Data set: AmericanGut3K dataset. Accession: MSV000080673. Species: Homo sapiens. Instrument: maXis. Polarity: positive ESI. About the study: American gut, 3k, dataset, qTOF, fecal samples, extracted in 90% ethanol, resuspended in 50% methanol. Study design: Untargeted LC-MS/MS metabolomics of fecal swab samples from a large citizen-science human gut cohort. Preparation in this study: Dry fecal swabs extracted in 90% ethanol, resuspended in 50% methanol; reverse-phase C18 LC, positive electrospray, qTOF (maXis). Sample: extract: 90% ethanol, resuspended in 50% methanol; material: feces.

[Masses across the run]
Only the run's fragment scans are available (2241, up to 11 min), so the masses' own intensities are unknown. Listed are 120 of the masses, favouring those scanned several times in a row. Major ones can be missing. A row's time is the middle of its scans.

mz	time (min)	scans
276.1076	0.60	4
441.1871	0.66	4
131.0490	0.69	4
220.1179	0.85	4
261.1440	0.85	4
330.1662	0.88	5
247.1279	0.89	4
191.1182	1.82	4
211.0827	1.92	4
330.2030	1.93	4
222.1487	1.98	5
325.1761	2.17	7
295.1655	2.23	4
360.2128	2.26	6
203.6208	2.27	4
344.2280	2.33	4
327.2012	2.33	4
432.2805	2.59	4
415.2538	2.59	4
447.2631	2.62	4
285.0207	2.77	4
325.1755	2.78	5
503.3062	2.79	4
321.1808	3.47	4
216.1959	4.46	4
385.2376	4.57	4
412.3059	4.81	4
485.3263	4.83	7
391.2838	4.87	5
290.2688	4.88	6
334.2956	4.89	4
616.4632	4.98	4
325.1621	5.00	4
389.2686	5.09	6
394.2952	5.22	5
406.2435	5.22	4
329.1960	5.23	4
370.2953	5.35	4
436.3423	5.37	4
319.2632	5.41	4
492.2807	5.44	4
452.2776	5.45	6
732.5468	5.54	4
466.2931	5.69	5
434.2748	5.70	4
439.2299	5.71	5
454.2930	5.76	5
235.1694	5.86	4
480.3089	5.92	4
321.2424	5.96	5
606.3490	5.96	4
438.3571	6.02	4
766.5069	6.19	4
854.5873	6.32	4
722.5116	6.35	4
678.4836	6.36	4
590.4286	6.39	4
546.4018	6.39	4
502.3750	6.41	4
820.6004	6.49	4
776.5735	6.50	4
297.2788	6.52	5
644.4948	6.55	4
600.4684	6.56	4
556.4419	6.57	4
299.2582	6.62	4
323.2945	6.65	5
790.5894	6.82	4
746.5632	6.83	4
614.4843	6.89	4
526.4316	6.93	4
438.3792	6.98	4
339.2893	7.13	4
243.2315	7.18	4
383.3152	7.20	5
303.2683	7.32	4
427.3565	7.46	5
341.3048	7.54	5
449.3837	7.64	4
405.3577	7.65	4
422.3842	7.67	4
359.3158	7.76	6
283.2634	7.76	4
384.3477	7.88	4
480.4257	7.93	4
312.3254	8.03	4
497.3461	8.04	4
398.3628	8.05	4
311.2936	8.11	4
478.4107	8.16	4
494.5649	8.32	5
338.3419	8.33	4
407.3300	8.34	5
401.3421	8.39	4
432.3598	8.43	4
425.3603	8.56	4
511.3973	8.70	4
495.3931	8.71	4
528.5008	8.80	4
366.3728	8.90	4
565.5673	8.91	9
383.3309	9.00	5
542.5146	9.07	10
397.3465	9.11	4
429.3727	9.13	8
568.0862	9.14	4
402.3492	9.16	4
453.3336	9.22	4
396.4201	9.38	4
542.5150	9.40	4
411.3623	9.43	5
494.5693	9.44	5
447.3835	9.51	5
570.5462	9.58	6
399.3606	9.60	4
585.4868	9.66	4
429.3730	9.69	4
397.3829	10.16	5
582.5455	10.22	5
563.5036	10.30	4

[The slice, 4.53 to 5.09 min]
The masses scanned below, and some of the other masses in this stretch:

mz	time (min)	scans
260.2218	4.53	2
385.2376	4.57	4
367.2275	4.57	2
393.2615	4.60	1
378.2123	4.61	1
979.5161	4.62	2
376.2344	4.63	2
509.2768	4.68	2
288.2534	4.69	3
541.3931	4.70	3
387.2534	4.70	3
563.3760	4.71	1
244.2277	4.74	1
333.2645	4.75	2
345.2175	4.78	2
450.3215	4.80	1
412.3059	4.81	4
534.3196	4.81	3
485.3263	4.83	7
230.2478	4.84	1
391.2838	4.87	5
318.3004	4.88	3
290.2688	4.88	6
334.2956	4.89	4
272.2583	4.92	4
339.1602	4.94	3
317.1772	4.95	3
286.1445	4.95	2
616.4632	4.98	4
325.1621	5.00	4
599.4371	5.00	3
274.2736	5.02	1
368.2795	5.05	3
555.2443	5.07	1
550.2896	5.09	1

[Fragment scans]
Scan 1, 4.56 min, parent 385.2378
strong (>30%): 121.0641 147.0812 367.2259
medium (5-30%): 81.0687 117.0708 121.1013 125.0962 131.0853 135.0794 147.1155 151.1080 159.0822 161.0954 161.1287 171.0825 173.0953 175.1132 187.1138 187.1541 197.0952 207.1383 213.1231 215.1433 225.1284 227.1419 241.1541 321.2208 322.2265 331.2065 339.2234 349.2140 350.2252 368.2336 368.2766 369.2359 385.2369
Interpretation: Ion C24H33O4+, likely [M+H]+ of C24H32O4; structure open. Confidence 0.93.
Peaks:
  385.2369: C24H33O4+ precursor
  368.2336: C24H32O3+•
  367.2259: C24H31O3+ (H2O lost)
  321.2208: C23H29O+ (CH2O2 + H2O lost)
  227.1419: C16H19O+
  215.1433: C15H19O+
  207.1383: C13H19O2+
  197.0952: C14H13O+
  173.0953: C12H13O+
  161.0954: C11H13O+
  147.1155: C11H15+
  135.0794: C9H11O+
  131.0853: C10H11+
  125.0962: C8H13O+
  121.1013: C9H13+
  121.0641: C8H9O+
  81.0687: C6H9+
Candidates for C24H32O4 [M+H]+, with the chance of each:
  CC(CCC(=O)O)C1CCC2C3CCC4=CC(=O)C=CC4(C)C3CC(=O)C12C: 0.29
  CC12C=CC(=O)C=C1CCC1C2CCC2(C)C1C1CCC1C2(O)CCC(=O)O: 0.07
  none of these: 0.64

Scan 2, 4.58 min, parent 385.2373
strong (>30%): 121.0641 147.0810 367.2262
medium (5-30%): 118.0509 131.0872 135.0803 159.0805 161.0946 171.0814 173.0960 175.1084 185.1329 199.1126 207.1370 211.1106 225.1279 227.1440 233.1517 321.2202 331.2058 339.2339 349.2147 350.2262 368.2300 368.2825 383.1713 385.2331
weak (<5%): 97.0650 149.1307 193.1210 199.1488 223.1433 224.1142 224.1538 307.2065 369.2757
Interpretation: Ion C24H33O4+, likely [M+H]+ of C24H32O4; structure open. Confidence 0.92.
Peaks:
  385.2331: C24H33O4+ precursor
  367.2262: C24H31O3+ (H2O lost)
  349.2147: C24H29O2+ (2 H2O lost)
  331.2058: C24H27O+ (3 H2O lost)
  321.2202: C23H29O+ (CH2O2 + H2O lost)
  211.1106: C15H15O+
  207.1370: C13H19O2+
  193.1210: C12H17O2+
  185.1329: C14H17+
  173.0960: C12H13O+
  159.0805: C11H11O+
  147.0810: C10H11O+
  135.0803: C9H11O+
  121.0641: C8H9O+
Candidates for C24H32O4 [M+H]+, with the chance of each:
  CC(CCC(=O)O)C1CCC2C3CCC4=CC(=O)C=CC4(C)C3CC(=O)C12C: 0.29
  CC12C=CC(=O)C=C1CCC1C2CCC2(C)C1C1CCC1C2(O)CCC(=O)O: 0.07
  none of these: 0.64

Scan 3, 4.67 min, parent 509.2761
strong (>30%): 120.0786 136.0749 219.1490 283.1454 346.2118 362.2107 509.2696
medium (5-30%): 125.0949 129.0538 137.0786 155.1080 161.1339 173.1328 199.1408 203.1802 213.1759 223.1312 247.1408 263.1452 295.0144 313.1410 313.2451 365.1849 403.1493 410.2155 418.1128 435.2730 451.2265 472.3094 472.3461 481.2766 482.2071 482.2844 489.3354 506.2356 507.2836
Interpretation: Ion C28H37N4O5+, likely [M+H]+ of C28H36N4O5; structure open.

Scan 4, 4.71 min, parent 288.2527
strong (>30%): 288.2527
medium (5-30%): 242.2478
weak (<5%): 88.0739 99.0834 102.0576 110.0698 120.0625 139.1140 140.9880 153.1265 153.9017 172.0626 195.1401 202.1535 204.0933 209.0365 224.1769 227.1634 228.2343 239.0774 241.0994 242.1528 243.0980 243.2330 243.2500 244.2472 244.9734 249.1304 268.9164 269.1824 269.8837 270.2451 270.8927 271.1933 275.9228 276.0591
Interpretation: The ion is C16H34NO3+. Confidence 0.92. Likely class: Carboxylic acids and derivatives.
Peaks:
  288.2527: C16H34NO3+ precursor
  242.2478: C15H32NO+ (CH2O2 lost)
  153.1265: C10H17O+

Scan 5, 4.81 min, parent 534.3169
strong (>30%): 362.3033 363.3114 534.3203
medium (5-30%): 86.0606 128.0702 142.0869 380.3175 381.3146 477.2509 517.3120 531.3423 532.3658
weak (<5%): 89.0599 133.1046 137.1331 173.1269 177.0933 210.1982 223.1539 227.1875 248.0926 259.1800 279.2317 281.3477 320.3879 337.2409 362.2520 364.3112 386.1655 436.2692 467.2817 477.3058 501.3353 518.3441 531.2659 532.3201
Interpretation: Small ions: 128.0702 C6H10NO2+. Tentative formulas, best first: C28H44N3O7+, score 0.09.

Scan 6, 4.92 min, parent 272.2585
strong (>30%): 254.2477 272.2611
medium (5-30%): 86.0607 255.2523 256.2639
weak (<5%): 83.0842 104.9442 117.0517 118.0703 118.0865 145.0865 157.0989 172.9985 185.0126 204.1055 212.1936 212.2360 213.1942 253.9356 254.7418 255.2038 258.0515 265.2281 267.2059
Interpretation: Neutral losses: H2O to 254.2477. Tentative formulas, best first: C16H34NO2+, score 0.64. Top candidate: [M+H]+ of C16H33NO2. If C16H34NO2+: peaks explained: 254.2477 C16H32NO+, 86.0607 C4H8NO+.

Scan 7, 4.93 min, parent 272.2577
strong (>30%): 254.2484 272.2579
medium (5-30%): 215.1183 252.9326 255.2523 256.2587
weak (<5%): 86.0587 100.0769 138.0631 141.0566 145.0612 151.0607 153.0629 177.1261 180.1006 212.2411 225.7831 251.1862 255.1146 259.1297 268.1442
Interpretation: The ion is C16H34NO2+. A better scan would help confirm this.

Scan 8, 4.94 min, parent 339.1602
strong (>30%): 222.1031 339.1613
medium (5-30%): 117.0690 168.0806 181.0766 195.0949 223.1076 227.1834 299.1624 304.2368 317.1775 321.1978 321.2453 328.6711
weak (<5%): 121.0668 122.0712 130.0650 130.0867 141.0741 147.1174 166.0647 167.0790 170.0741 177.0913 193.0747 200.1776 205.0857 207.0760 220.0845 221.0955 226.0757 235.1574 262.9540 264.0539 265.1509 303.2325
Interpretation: Ion C22H19N4+, likely [M+H]+ of C22H18N4; structure open.

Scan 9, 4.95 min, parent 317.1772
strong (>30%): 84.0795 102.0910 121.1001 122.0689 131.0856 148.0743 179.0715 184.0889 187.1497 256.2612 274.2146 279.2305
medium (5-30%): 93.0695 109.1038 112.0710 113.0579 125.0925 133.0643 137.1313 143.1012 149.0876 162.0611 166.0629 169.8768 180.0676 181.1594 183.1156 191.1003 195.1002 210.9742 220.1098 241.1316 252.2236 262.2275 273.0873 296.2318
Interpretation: Small ions: 131.0856 C10H11+, 102.0910 C5H12NO+, 93.0695 C7H9+.

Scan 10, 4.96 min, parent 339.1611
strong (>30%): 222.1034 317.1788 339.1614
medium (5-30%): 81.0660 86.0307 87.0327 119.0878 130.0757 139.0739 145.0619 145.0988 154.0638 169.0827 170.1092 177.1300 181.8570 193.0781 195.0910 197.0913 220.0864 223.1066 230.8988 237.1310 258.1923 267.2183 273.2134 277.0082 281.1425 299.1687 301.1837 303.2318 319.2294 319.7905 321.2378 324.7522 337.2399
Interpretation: Tentative composition C22H19N4+. A better scan would help confirm this.

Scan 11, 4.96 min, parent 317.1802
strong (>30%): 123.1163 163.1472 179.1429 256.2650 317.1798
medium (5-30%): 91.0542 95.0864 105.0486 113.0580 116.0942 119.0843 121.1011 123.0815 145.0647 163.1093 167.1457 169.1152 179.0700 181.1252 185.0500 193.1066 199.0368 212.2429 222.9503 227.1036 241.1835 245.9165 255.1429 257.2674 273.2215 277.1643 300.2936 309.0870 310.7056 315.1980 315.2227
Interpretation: Small ions: 91.0542 C7H7+.

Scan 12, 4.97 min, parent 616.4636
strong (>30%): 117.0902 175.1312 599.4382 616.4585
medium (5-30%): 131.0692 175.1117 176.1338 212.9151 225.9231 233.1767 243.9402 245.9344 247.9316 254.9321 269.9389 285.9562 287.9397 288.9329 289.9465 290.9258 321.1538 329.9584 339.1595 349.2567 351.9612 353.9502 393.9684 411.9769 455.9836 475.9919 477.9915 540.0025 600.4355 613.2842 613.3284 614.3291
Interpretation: Tentative composition C30H66NO11+. A better scan would help confirm this.

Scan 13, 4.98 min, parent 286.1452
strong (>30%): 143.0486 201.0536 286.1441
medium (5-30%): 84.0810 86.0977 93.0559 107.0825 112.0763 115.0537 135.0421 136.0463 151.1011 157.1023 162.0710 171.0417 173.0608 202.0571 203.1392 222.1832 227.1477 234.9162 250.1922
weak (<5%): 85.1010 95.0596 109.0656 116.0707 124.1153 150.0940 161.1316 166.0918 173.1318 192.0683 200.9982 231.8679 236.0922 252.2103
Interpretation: Small ions: 115.0537 C9H7+, 84.0810 C5H10N+.

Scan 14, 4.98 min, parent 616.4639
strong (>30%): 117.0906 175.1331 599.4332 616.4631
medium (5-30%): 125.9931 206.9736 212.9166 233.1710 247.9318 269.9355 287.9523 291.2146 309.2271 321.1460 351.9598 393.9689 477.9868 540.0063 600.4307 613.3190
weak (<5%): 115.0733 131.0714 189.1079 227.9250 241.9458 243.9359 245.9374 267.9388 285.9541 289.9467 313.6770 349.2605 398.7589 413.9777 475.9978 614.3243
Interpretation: Tentative composition C30H66NO11+.

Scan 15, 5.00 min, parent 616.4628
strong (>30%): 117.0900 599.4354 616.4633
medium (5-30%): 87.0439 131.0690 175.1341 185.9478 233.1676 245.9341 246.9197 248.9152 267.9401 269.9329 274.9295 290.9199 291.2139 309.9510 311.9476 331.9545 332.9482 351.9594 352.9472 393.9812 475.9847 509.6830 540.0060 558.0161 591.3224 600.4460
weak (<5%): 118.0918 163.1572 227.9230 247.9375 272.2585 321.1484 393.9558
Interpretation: Tentative composition C30H66NO11+. A better scan would help confirm this.

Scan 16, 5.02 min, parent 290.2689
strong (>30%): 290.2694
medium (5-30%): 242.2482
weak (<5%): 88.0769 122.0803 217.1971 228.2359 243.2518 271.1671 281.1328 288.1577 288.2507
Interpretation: Ion C16H36NO3+, likely [M+H]+ of C16H35NO3; structure open. A better scan would help confirm this. Confidence 0.71.
Peaks:
  290.2694: C16H36NO3+ precursor
  242.2482: C15H32NO+ (CH4O2 lost)
  122.0803: C4H12NO3+

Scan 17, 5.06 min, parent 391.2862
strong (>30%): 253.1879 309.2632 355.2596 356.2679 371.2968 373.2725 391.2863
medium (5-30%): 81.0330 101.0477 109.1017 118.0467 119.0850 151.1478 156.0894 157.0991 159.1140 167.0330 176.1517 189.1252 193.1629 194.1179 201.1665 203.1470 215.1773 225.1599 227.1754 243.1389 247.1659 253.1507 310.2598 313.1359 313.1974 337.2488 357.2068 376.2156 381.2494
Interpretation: Small ions: 151.1478 C11H19+, 119.0850 C9H11+, 81.0330 C5H5O+.

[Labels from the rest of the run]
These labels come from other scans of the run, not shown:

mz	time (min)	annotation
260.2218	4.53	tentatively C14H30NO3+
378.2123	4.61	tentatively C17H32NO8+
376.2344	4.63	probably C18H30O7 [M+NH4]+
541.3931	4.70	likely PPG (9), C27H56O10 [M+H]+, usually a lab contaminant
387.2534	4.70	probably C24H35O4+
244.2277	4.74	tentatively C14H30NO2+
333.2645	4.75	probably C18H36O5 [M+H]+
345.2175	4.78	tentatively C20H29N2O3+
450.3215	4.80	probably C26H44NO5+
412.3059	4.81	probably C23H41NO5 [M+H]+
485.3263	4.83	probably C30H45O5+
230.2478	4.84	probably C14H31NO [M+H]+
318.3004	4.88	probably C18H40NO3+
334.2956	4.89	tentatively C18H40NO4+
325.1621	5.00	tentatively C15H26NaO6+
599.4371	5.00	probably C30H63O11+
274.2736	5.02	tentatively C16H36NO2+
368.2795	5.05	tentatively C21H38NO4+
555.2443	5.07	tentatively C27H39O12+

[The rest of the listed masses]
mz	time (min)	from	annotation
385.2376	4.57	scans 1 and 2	probably C24H32O4 [M+H]+
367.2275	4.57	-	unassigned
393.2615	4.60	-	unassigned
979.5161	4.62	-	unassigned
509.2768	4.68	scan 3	probably C28H36N4O5 [M+H]+
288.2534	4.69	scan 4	C16H34NO3+
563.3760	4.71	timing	probably [M+Na]+ of the molecule that gives 541.3931 (likely PPG (9)), usually a lab contaminant
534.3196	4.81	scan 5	unassigned
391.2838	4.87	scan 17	unassigned
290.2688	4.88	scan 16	probably C16H35NO3 [M+H]+
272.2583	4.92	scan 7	probably C16H34NO2+
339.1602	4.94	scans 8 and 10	probably C22H18N4 [M+H]+
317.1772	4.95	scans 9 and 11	unassigned
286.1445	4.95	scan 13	unassigned
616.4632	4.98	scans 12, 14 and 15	tentatively C30H66NO11+
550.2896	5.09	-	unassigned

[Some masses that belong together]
- At 4.70 min, 2 masses probably come from one molecule, likely PPG (9) (C27H56O10), usually a lab contaminant: 541.3931 [M+H]+ and 563.3760 [M+Na]+.